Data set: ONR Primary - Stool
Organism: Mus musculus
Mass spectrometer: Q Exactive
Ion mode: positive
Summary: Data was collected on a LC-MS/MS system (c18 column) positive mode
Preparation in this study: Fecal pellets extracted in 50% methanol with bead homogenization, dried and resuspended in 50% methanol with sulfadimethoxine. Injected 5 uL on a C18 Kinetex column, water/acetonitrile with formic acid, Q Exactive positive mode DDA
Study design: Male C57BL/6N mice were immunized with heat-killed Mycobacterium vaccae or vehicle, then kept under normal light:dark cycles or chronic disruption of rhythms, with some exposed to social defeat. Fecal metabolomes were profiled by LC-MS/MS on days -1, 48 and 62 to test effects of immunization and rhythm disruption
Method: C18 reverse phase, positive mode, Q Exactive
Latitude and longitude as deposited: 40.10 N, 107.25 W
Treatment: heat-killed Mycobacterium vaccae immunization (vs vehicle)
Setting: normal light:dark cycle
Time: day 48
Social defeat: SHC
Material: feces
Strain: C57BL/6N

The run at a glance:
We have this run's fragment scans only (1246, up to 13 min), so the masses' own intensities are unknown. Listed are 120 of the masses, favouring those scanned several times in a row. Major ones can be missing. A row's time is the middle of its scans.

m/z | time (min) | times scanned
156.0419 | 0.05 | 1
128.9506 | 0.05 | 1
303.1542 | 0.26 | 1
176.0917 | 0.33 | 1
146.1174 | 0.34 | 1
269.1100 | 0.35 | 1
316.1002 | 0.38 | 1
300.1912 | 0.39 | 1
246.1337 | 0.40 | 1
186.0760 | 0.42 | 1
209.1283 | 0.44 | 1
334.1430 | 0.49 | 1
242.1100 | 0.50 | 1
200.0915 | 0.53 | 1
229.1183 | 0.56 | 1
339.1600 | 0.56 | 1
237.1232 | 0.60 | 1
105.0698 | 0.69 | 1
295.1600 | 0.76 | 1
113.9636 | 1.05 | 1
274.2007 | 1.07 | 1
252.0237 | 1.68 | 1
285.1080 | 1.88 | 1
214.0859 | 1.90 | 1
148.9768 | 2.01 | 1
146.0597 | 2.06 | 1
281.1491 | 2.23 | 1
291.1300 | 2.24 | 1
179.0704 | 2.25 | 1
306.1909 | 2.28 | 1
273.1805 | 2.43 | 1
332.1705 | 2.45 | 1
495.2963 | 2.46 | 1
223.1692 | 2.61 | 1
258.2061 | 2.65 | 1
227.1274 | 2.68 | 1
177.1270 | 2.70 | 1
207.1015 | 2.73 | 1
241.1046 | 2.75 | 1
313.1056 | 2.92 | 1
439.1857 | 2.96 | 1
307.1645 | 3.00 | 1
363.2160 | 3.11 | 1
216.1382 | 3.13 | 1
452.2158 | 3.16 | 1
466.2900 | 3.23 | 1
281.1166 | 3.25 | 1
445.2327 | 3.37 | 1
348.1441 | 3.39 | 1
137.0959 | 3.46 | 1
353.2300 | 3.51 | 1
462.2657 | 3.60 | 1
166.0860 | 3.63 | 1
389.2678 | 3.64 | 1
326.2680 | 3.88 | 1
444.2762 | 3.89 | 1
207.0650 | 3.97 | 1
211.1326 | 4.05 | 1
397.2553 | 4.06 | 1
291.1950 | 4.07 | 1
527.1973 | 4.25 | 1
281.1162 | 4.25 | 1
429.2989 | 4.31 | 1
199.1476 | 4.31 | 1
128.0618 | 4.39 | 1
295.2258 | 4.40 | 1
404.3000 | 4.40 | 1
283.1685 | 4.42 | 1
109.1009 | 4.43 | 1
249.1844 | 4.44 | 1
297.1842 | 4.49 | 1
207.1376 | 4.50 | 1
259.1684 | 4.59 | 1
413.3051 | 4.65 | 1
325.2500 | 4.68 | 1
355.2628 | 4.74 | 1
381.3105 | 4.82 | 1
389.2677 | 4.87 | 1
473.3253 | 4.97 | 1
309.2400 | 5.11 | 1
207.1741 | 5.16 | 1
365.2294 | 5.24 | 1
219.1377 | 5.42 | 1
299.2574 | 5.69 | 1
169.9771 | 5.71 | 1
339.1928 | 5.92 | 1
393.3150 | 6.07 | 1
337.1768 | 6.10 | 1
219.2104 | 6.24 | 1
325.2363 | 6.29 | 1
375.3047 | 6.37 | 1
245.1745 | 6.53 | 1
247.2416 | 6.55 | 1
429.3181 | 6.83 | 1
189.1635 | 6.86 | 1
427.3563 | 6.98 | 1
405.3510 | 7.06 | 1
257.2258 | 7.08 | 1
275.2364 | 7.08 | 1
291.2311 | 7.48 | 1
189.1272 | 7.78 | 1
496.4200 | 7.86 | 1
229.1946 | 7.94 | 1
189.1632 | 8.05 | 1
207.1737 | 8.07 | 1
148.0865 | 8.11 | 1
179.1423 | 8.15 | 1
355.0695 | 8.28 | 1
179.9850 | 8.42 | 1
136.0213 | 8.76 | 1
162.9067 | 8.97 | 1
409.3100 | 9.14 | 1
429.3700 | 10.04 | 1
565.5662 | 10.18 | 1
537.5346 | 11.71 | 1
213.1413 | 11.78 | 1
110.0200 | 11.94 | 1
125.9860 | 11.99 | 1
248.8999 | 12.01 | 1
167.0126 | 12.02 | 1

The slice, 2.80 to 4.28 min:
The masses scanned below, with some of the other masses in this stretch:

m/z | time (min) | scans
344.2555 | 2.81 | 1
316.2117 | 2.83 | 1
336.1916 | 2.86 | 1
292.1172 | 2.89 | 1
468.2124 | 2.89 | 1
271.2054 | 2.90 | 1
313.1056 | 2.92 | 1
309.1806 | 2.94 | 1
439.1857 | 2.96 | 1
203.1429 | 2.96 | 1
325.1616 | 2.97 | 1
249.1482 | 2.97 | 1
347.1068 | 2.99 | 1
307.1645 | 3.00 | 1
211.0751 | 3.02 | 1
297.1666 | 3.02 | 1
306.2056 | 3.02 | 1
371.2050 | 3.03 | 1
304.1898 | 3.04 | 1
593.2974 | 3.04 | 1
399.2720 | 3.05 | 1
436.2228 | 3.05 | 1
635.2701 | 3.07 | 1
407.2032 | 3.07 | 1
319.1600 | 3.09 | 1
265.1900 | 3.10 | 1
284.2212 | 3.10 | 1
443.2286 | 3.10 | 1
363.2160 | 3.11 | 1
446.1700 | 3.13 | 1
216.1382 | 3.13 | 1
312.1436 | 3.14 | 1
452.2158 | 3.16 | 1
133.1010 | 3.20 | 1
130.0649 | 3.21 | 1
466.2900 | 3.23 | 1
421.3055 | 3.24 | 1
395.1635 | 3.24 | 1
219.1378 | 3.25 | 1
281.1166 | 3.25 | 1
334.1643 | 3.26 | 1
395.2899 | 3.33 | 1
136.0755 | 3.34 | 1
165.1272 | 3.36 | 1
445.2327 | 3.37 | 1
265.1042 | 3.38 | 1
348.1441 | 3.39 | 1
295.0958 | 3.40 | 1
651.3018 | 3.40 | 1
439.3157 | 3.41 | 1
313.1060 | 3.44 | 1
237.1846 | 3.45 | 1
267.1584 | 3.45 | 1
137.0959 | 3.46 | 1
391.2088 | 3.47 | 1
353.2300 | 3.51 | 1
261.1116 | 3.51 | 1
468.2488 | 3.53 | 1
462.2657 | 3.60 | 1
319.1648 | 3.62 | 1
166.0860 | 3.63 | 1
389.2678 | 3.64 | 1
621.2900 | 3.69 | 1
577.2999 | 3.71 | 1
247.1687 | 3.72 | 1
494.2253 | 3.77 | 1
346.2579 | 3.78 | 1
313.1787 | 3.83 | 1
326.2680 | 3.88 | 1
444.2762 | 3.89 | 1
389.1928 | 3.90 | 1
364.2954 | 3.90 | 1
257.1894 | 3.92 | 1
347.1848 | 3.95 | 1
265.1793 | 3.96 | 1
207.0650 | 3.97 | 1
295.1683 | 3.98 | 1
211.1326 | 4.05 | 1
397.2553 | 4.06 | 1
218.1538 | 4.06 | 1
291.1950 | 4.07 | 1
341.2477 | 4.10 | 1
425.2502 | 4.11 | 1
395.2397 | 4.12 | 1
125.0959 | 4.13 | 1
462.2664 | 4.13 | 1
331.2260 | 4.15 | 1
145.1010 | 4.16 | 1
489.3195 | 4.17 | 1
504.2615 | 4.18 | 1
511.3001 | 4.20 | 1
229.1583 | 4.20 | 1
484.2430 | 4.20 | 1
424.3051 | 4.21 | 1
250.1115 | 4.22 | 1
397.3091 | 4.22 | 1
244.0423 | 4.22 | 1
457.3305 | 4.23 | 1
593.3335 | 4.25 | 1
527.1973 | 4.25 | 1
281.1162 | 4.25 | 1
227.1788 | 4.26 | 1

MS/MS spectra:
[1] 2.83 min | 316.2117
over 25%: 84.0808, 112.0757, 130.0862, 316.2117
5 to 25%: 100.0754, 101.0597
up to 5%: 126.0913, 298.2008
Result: C16H30NO5+; most likely C16H29NO5 as [M+H]+. No structure assigned.
Annotated peaks:
  316.2117 precursor
  298.2008 C16H28NO4+ (H2O lost)
  130.0862 C6H12NO2+ (C10H18O3 lost)
  112.0757 C6H10NO+
  101.0597 C5H9O2+
  100.0754 C5H10NO+
  84.0808 C5H10N+

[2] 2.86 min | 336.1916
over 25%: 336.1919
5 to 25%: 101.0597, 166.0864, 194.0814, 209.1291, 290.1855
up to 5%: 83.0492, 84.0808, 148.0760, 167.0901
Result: C17H26N3O4+; most likely C17H25N3O4 as [M+H]+. No structure assigned.
Annotated peaks:
  336.1919 precursor
  290.1855 C16H24N3O2+ (CH2O2 lost)
  209.1291 C11H17N2O2+ (C6H9NO2 lost)
  194.0814 C10H12NO3+ (C7H14N2O lost)
  166.0864 C9H12NO2+ (C8H14N2O2 lost)
  148.0760 C9H10NO+ (C8H16N2O3 lost)
  101.0597 C5H9O2+
  84.0808 C5H10N+
  83.0492 C5H7O+

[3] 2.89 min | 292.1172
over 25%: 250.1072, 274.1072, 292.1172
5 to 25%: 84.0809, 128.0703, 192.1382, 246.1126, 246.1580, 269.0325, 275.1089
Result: Ion formula C15H18NO5+; adduct and structure open.
Annotated peaks:
  292.1172 precursor
  274.1072 C15H16NO4+ (H2O lost)
  250.1072 C13H16NO4+ (C2H2O lost)
  246.1126 C14H16NO3+ (CH2O2 lost)
  192.1382 C12H18NO+ (C3O4 lost)
  128.0703 C6H10NO2+ (C9H8O3 lost)
  84.0809 C5H10N+

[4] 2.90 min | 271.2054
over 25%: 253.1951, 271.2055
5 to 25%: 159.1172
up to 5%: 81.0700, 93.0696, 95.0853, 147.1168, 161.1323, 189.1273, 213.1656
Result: The ion is best explained as C19H27O+.
Annotated peaks:
  271.2055 precursor
  253.1951 C19H25+ (H2O lost)
  189.1273 C13H17O+ (C6H10 lost)
  161.1323 C12H17+ (C7H10O lost)
  159.1172 C12H15+ (C7H12O lost)
  147.1168 C11H15+ (C8H12O lost)
  95.0853 C7H11+ (C12H16O lost)
  93.0696 C7H9+ (C12H18O lost)
  81.0700 C6H9+ (C13H18O lost)

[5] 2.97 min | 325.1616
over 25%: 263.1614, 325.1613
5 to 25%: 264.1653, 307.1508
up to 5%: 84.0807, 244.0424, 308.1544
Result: C15H26NaO6+; most likely C15H26O6 as [M+Na]+. No structure assigned.
Annotated peaks:
  325.1613 precursor
  307.1508 C15H24NaO5+ (H2O lost)
  263.1614 C14H24NaO3+ (CH2O3 lost)

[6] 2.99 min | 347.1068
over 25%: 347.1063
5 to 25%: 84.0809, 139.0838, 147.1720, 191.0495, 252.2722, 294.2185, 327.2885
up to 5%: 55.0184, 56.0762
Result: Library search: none. Formula: undetermined. Low-mass fragments fit 84.0809 C5H10N+, 55.0184 C3H3O+. Often a marker: 84.0809 (lysine or pipecolate immonium); isomers are possible.

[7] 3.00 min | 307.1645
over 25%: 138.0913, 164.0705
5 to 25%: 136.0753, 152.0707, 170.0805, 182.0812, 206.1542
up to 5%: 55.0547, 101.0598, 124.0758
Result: Ion formula C16H23N2O4+; adduct and structure open.
Annotated peaks:
  206.1542 C13H20NO+ (C3H3NO3 lost)
  182.0812 C9H12NO3+ (C7H11NO lost)
  170.0805 C8H12NO3+ (C8H11NO lost)
  164.0705 C9H10NO2+ (C7H13NO2 lost)
  152.0707 C8H10NO2+ (C8H13NO2 lost)
  138.0913 C8H12NO+ (C8H11NO3 lost)
  136.0753 C8H10NO+ (C8H13NO3 lost)
  124.0758 C7H10NO+ (C9H13NO3 lost)

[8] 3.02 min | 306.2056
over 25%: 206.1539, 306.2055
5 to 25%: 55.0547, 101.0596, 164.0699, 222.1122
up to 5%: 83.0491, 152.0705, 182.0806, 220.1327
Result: Ion formula C18H28NO3+; adduct and structure open.
Annotated peaks:
  306.2055 precursor
  222.1122 C12H16NO3+ (C6H12 lost)
  220.1327 C13H18NO2+ (C5H10O lost)
  206.1539 C13H20NO+ (C5H8O2 lost)
  182.0806 C9H12NO3+ (C9H16 lost)
  164.0699 C9H10NO2+ (C9H18O lost)
  152.0705 C8H10NO2+ (C10H18O lost)
  101.0596 C5H9O2+
  83.0491 C5H7O+
  55.0547 C4H7+

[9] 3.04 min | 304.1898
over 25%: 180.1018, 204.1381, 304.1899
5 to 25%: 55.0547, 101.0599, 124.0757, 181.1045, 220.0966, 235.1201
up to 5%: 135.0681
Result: Ion formula C18H26NO3+; adduct and structure open.
Annotated peaks:
  304.1899 precursor
  235.1201 C13H17NO3+•
  220.0966 C12H14NO3+ (C6H12 lost)
  204.1381 C13H18NO+ (C5H8O2 lost)
  180.1018 C10H14NO2+ (C8H12O lost)
  135.0681 C8H9NO+•
  124.0757 C7H10NO+ (C11H16O2 lost)
  101.0599 C5H9O2+
  55.0547 C4H7+

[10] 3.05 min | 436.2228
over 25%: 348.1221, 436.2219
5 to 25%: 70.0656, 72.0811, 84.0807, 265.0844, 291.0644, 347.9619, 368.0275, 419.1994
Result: C25H30N3O4+; most likely C25H29N3O4 as [M+H]+. No structure assigned.
Structure candidates for C25H29N3O4 [M+H]+, most likely first:
  Cadabicine, O=C1C=Cc2ccc(O)c(c2)Oc2ccc(cc2)C=CC(=O)NCCCNCCCCN1, p=22%
  O=C1C=Cc2ccc(cc2)Oc2cc(ccc2O)C=CC(=O)NCCCNCCCCN1 (in silico), p=6%
  none of these, p=72%
Annotated peaks:
  436.2219 precursor
  348.1221 C21H18NO4+ (C4H12N2 lost)
  291.0644 C18H11O4+ (C7H19N3 lost)
  265.0844 C15H11N3O2+•
  84.0807 C5H10N+
  72.0811 C4H10N+
  70.0656 C4H8N+

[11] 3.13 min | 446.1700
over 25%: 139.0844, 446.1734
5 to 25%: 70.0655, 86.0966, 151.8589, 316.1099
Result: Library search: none. Formula: undetermined. Low-mass fragments fit 86.0966 C5H12N+, 70.0655 C4H8N+. Often a marker: 86.0966 (leucine or isoleucine immonium), 70.0655 (proline immonium); isomers are possible.

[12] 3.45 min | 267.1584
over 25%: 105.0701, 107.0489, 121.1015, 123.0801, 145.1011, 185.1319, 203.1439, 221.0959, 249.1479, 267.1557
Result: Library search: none. Formula: undetermined. Losses from the precursor: H2O to 249.1479, CH2O2 + H2O to 203.1439, C6H10O4 to 121.1015. Low-mass fragments fit 145.1011 C11H13+, 121.1015 C9H13+, 107.0489 C7H7O+, 105.0701 C8H9+.

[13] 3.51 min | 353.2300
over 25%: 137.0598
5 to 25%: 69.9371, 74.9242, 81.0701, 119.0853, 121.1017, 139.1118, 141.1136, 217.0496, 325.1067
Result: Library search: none. Formula: undetermined. Low-mass fragments fit 141.1136 C6H13N4+, 139.1118 C9H15O+, 121.1017 C9H13+, 119.0853 C9H11+, 81.0701 C6H9+.

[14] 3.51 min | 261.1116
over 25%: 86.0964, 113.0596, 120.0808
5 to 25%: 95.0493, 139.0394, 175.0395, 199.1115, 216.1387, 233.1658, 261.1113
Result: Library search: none. Formula: undetermined. Low-mass fragments fit 139.0394 C7H7O3+, 120.0808 C8H10N+, 113.0596 C6H9O2+, 95.0493 C6H7O+, 86.0964 C5H12N+. Often a marker: 120.0808 (phenylalanine immonium), 86.0964 (leucine or isoleucine immonium); isomers are possible.

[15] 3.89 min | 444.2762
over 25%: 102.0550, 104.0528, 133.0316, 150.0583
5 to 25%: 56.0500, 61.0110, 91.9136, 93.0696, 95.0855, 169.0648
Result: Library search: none. Ranked ion formulas (unconfirmed): C23H42NO5S+ 0.71. If right, neutral C23H41NO5S, [M+H]+. Assuming C23H42NO5S+: fragment formulas: 169.0648 C12H9O+, 150.0583 C5H12NO2S+, 133.0316 C5H9O2S+, 104.0528 C4H10NS+, 102.0550 C4H8NO2+, 95.0855 C7H11+, 93.0696 C7H9+, 61.0110 C2H5S+, 56.0500 C3H6N+.

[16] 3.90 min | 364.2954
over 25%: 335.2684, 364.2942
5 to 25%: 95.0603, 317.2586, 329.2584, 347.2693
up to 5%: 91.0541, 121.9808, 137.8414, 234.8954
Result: Ion formula C21H38N3O2+; adduct and structure open.
Annotated peaks:
  364.2942 precursor
  347.2693 C21H35N2O2+ (NH3 lost)
  335.2684 C20H35N2O2+ (CH3N lost)
  329.2584 C21H33N2O+ (H2O + NH3 lost)
  317.2586 C20H33N2O+ (CH5NO lost)
  95.0603 C5H7N2+
  91.0541 C7H7+

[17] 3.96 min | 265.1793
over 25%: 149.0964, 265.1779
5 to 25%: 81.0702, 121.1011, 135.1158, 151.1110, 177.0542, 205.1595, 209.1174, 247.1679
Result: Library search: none. Formula: undetermined. Losses from the precursor: C4H8 to 209.1174, C2H4O2 to 205.1595. Low-mass fragments fit 149.0964 C10H13O+, 121.1011 C9H13+, 81.0702 C6H9+.

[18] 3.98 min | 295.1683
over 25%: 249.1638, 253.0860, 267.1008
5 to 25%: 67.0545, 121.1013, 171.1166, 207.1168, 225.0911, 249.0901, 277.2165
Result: Tentative composition C20H23O2+.
Annotated peaks:
  249.1638 C19H21+ (CH2O2 lost)
  225.0911 C15H13O2+ (C5H10 lost)
  207.1168 C16H15+ (C4H8O2 lost)
  171.1166 C13H15+ (C7H8O2 lost)
  121.1013 C9H13+ (C11H10O2 lost)
  67.0545 C5H7+

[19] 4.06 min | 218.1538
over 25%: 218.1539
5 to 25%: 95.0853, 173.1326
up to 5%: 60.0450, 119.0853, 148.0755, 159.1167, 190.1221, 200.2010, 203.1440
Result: Ion formula C14H20NO+; adduct and structure open.
Annotated peaks:
  218.1539 precursor
  190.1221 C12H16NO+ (C2H4 lost)
  173.1326 C13H17+ (CH3NO lost)
  159.1167 C12H15+ (C2H5NO lost)
  148.0755 C9H10NO+ (C5H10 lost)
  119.0853 C9H11+ (C5H9NO lost)
  95.0853 C7H11+ (C7H9NO lost)
  60.0450 C2H6NO+ (C12H14 lost)

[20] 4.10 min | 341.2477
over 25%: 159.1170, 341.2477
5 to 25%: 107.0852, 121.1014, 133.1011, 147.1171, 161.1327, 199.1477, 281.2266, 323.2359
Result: Ion formula C23H33O2+; adduct and structure open.
Annotated peaks:
  341.2477 precursor
  323.2359 C23H31O+ (H2O lost)
  281.2266 C21H29+ (C2H4O2 lost)
  199.1477 C15H19+ (C8H14O2 lost)
  161.1327 C12H17+ (C11H16O2 lost)
  159.1170 C12H15+ (C11H18O2 lost)
  147.1171 C11H15+ (C12H18O2 lost)
  133.1011 C10H13+
  121.1014 C9H13+
  107.0852 C8H11+

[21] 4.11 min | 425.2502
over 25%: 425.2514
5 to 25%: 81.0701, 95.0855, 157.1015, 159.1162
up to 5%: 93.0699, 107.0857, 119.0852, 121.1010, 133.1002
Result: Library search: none. Formula: undetermined. Low-mass fragments fit 159.1162 C12H15+, 157.1015 C12H13+, 121.1010 C9H13+, 119.0852 C9H11+, 107.0857 C8H11+, 95.0855 C7H11+, 93.0699 C7H9+, 81.0701 C6H9+.

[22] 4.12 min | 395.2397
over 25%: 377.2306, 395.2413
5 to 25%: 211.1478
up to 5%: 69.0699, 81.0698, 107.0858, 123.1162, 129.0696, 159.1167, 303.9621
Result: Tentative composition C20H36NaO6+.
Annotated peaks:
  395.2413 precursor
  377.2306 C20H34NaO5+ (H2O lost)
  211.1478 C16H19+
  159.1167 C12H15+
  129.0696 C10H9+
  123.1162 C9H15+
  107.0858 C8H11+
  81.0698 C6H9+
  69.0699 C5H9+

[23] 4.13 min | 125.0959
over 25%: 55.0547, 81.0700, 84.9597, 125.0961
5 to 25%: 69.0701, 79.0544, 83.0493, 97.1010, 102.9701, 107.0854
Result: C8H13O+; most likely C8H12O as [M+H]+. No structure assigned.
Annotated peaks:
  125.0961 precursor
  107.0854 C8H11+ (H2O lost)
  97.1010 C7H13+ (CO lost)
  83.0493 C5H7O+ (C3H6 lost)
  81.0700 C6H9+ (C2H4O lost)
  79.0544 C6H7+ (C2H6O lost)
  69.0701 C5H9+ (C3H4O lost)
  55.0547 C4H7+ (C4H6O lost)

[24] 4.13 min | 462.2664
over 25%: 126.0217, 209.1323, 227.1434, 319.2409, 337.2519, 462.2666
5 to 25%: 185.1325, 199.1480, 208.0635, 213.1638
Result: Tentative composition C26H40NO4S+.
Annotated peaks:
  462.2666 precursor
  337.2519 C24H33O+ (C2H7NO3S lost)
  319.2409 C24H31+
  227.1434 C16H19O+
  213.1638 C16H21+
  209.1323 C16H17+
  208.0635 C7H14NO4S+
  199.1480 C15H19+
  185.1325 C14H17+
  126.0217 C2H8NO3S+

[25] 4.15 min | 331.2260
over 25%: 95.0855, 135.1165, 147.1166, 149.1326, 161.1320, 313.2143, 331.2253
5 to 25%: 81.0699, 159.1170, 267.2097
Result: C21H31O3+; most likely C21H30O3 as [M+H]+. No structure assigned.
Annotated peaks:
  331.2253 precursor
  267.2097 C20H27+ (CH2O2 + H2O lost)
  161.1320 C12H17+ (C9H14O3 lost)
  159.1170 C12H15+ (C9H16O3 lost)
  149.1326 C11H17+ (C10H14O3 lost)
  147.1166 C11H15+ (C10H16O3 lost)
  135.1165 C10H15+ (C11H16O3 lost)
  95.0855 C7H11+
  81.0699 C6H9+

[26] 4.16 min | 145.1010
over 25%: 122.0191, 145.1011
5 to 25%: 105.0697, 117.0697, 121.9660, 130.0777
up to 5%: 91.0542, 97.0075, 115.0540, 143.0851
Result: Ion formula C11H13+; adduct and structure open.

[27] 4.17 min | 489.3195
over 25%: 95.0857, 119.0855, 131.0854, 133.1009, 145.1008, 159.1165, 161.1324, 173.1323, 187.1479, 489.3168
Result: Level 3: related to the [M+H]+ ion of 11-Anhydro-16-oxoalisol A, CC(CC(O)C(O)C(C)(C)O)C1=C2C=CC3C4(C)CCC(=O)C(C)(C)C4CCC3(C)C2(C)CC1=O, with +O -CH2 (+1.9793 Da). Formula C29H44O6, [M+H]+. Treat the relationship as a lead only.
Annotated peaks:
  489.3168 precursor
  187.1479 C14H19+
  173.1323 C13H17+
  161.1324 C12H17+
  159.1165 C12H15+
  145.1008 C11H13+
  133.1009 C10H13+
  131.0854 C10H11+
  119.0855 C9H11+
  95.0857 C7H11+

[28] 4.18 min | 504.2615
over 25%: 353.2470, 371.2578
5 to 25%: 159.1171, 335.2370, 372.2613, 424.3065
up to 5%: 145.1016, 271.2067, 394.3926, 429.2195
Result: C24H42NO8S+; most likely C24H38O8S as [M+NH4]+. No structure assigned.

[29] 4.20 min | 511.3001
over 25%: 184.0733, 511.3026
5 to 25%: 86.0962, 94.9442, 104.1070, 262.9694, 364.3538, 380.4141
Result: Comes out with scan 27, and the two masses fit one molecule, C29H44O6, as [M+H]+ there and [M+Na]+ here. From this scan alone: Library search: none. Formula: undetermined. Low-mass fragments fit 104.1070 C5H14NO+, 86.0962 C5H12N+. Often a marker: 104.1070 (choline); isomers are possible.

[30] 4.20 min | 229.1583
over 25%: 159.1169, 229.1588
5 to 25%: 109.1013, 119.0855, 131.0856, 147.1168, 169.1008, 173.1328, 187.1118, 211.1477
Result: Ion formula C16H21O+; adduct and structure open.
Annotated peaks:
  229.1588 precursor
  211.1477 C16H19+ (H2O lost)
  187.1118 C13H15O+ (C3H6 lost)
  173.1328 C13H17+ (C3H4O lost)
  169.1008 C13H13+ (C3H8O lost)
  159.1169 C12H15+ (C4H6O lost)
  147.1168 C11H15+ (C5H6O lost)
  131.0856 C10H11+ (C6H10O lost)
  119.0855 C9H11+ (C7H10O lost)
  109.1013 C8H13+ (C8H8O lost)

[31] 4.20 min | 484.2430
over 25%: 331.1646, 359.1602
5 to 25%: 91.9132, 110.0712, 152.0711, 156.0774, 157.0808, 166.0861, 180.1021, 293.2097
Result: C26H34N3O6+; most likely C26H33N3O6 as [M+H]+. No structure assigned. Likely class: Tetrapyrroles and derivatives.
Annotated peaks:
  359.1602 C19H23N2O5+ (C7H11NO lost)
  331.1646 C18H23N2O4+ (C8H11NO2 lost)
  180.1021 C10H14NO2+
  166.0861 C9H12NO2+
  156.0774 C6H10N3O2+
  152.0711 C8H10NO2+
  110.0712 C5H8N3+

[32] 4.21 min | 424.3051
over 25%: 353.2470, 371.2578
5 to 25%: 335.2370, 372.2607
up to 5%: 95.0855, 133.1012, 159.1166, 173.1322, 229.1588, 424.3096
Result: Likely 3-Dehydrocholic acid, CC(CCC(=O)O)C1CCC2C3C(O)CC4CC(=O)CCC4(C)C3CC(O)C12C or a close isomer (C24H38O5, [M+NH4]+). Likely class: Steroids and steroid derivatives.
Structure candidates for C24H38O5 [M+NH4]+, most likely first:
  3-Dehydrocholic acid, CC(CCC(=O)O)C1CCC2C3C(O)CC4CC(=O)CCC4(C)C3CC(O)C12C, p=39%
  none of these, p=61%
Annotated peaks:
  424.3096 precursor
  371.2578 C24H35O3+ (2 H2O + NH3 lost)
  353.2470 C24H33O2+
  335.2370 C24H31O+
  173.1322 C13H17+
  159.1166 C12H15+

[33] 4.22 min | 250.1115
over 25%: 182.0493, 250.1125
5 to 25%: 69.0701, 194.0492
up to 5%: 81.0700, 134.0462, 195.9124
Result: [M+H]+ of C11H15N5S; best candidate, uncertain: N-(3-methylbut-2-enyl)-2-methylsulfanyl-7H-purin-6-amine, CSc1nc(NCC=C(C)C)c2[nH]cnc2n1.
Structure candidates for C11H15N5S [M+H]+, most likely first:
  N-(3-methylbut-2-enyl)-2-methylsulfanyl-7H-purin-6-amine, CSc1nc(NCC=C(C)C)c2[nH]cnc2n1, p=62%
  none of these, p=38%
Annotated peaks:
  250.1125 precursor
  194.0492 C7H8N5S+ (C4H8 lost)
  182.0493 C6H8N5S+ (C5H8 lost)
  134.0462 C5H4N5+ (C6H12S lost)
  81.0700 C6H9+ (C5H7N5S lost)
  69.0701 C5H9+ (C6H7N5S lost)

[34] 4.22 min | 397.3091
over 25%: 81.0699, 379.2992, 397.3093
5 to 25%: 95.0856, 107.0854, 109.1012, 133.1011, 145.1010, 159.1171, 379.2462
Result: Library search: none. Formula: undetermined. Losses from the precursor: H2O to 379.2992. Low-mass fragments fit 159.1171 C12H15+, 145.1010 C11H13+, 133.1011 C10H13+, 109.1012 C8H13+, 107.0854 C8H11+, 95.0856 C7H11+, 81.0699 C6H9+.

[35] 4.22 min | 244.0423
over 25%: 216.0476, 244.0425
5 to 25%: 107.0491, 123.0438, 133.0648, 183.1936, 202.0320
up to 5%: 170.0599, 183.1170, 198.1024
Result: Tentative composition C13H10NO2S+.
Annotated peaks:
  244.0425 precursor
  216.0476 C12H10NOS+ (CO lost)
  202.0320 C11H8NOS+ (C2H2O lost)
  123.0438 C7H7O2+ (C6H3NS lost)
  107.0491 C7H7O+ (C6H3NOS lost)

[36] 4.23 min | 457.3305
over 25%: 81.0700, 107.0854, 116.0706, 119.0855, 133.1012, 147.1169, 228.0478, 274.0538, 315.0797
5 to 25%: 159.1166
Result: Ion formula C29H45O4+; adduct and structure open. A better scan would help confirm this. Some main peaks are unassigned, so the spectrum may be mixed.

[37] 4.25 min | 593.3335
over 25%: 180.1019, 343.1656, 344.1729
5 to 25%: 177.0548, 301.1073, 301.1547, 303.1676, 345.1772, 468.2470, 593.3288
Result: [M+H]+ of C33H44N4O6; best candidate, uncertain: Urobilinogen, CCC1=C(C)C(Cc2[nH]c(Cc3[nH]c(CC4NC(=O)C(C)=C4CC)c(C)c3CCC(=O)O)c(CCC(=O)O)c2C)NC1=O. Likely class: Tetrapyrroles and derivatives.
Structure candidates for C33H44N4O6 [M+H]+, most likely first:
  Urobilinogen, CCC1=C(C)C(Cc2[nH]c(Cc3[nH]c(CC4NC(=O)C(C)=C4CC)c(C)c3CCC(=O)O)c(CCC(=O)O)c2C)NC1=O, p=58%
  CCC=C(C)C(Cc1[nH]c(C=C2N=C(CC3NC(=O)C(C)=C3CC)C(C)=C2CCC(=O)O)c(CCC(=O)O)c1C)NC=O, p=5%
  none of these, p=37%
Annotated peaks:
  593.3288 precursor
  468.2470 C26H34N3O5+ (C7H11NO lost)
  344.1729 C19H24N2O4+•
  343.1656 C19H23N2O4+
  301.1547 C17H21N2O3+
  180.1019 C10H14NO2+
  177.0548 C10H9O3+

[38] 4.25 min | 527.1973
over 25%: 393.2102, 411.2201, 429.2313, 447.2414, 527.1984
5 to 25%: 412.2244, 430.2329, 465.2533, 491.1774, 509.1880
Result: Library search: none. Formula: undetermined. Losses from the precursor: H2O to 509.1880, SO3 to 447.2414.

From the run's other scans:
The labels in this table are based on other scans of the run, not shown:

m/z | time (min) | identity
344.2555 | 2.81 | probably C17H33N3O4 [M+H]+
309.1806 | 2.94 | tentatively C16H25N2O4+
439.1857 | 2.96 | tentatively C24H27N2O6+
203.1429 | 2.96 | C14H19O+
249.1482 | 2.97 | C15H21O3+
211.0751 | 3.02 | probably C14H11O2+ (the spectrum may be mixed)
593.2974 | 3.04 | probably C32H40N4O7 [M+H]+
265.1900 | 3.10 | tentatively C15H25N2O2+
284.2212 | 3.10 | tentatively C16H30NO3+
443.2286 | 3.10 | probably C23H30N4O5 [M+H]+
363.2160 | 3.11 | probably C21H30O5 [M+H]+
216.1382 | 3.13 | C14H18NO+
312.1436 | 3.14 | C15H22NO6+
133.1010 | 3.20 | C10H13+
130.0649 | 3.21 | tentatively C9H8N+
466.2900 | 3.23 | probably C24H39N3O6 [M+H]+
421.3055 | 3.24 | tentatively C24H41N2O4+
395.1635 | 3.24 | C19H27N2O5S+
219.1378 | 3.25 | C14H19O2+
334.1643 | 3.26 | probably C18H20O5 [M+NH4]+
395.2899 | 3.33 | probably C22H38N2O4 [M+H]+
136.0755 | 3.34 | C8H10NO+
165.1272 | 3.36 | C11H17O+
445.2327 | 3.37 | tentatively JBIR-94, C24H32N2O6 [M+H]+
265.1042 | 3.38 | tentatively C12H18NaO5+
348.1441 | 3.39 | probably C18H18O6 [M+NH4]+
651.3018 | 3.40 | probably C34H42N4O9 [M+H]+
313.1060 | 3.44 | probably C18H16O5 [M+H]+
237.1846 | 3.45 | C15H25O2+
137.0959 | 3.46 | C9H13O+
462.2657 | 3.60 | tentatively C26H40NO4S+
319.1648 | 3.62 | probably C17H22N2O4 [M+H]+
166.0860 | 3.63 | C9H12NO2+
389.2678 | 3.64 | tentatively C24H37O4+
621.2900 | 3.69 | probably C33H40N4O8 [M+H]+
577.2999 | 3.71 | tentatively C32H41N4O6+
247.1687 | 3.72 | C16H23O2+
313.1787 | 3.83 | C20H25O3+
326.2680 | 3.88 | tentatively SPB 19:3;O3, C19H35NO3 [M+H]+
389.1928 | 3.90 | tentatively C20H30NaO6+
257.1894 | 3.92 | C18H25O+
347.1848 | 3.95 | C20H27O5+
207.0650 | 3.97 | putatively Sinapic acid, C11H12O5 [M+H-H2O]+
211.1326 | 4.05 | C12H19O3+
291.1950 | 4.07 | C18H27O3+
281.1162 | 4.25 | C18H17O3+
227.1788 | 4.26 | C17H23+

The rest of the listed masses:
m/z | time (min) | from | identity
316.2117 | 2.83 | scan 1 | probably C16H29NO5 [M+H]+
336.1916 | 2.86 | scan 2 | probably C17H25N3O4 [M+H]+
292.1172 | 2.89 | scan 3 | C15H18NO5+
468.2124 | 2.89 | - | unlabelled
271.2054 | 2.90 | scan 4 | C19H27O+
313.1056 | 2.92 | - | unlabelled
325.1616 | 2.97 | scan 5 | probably C15H26O6 [M+Na]+
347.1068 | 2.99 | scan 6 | unlabelled
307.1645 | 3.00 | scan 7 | C16H23N2O4+
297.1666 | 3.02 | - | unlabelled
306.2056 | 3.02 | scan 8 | C18H28NO3+
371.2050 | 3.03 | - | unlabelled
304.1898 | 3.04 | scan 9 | C18H26NO3+
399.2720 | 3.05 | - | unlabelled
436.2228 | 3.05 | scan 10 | probably C25H29N3O4 [M+H]+
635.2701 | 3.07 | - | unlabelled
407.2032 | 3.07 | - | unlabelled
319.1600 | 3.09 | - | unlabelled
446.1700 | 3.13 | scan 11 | unlabelled
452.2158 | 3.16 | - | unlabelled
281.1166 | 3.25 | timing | probably [M+H-2H2O]+ of the molecule that gives 334.1643 (C18H20O5)
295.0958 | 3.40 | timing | probably [M+H-H2O]+ of the molecule that gives 313.1060 (C18H16O5)
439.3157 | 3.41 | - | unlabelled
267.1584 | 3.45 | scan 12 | unlabelled
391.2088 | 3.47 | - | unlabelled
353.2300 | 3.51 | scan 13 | unlabelled
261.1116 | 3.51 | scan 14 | unlabelled
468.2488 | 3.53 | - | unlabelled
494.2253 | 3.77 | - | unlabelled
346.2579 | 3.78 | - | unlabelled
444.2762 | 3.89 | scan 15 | unlabelled
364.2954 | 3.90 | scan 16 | C21H38N3O2+
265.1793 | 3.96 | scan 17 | unlabelled
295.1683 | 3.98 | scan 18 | tentatively C20H23O2+
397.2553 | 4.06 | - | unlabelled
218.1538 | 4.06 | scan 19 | C14H20NO+
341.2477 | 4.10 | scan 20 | C23H33O2+
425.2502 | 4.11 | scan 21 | unlabelled
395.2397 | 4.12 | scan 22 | tentatively C20H36NaO6+
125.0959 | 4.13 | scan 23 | probably C8H12O [M+H]+
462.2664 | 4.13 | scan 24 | tentatively C26H40NO4S+
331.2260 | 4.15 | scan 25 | probably C21H30O3 [M+H]+
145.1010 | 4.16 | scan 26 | probably C11H13+
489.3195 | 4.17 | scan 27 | probably C29H44O6 [M+H]+
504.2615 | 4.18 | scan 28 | probably C24H38O8S [M+NH4]+
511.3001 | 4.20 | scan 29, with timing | probably [M+Na]+ of the molecule that gives 489.3195 (C29H44O6)
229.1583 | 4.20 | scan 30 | C16H21O+
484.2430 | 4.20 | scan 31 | probably C26H33N3O6 [M+H]+
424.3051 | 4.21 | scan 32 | likely 3-Dehydrocholic acid or an isomer, C24H38O5 [M+NH4]+
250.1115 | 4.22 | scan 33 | tentatively N-(3-methylbut-2-enyl)-2-methylsulfanyl-7H-purin-6-amine, C11H15N5S [M+H]+
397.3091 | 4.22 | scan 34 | unlabelled
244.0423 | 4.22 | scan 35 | tentatively C13H10NO2S+
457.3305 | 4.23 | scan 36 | probably C29H45O4+ (the spectrum may be mixed)
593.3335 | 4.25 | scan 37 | tentatively Urobilinogen, C33H44N4O6 [M+H]+
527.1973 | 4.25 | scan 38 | unlabelled

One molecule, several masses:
- At 3.26 min, 2 masses probably come from one molecule, C18H20O5: 334.1643 [M+NH4]+ and 281.1166 [M+H-2H2O]+.
- At 3.44 min, 2 masses probably come from one molecule, C18H16O5: 313.1060 [M+H]+ and 295.0958 [M+H-H2O]+.
- At 4.17 min, 2 masses probably come from one molecule, C29H44O6: 489.3195 [M+H]+ and 511.3001 [M+Na]+.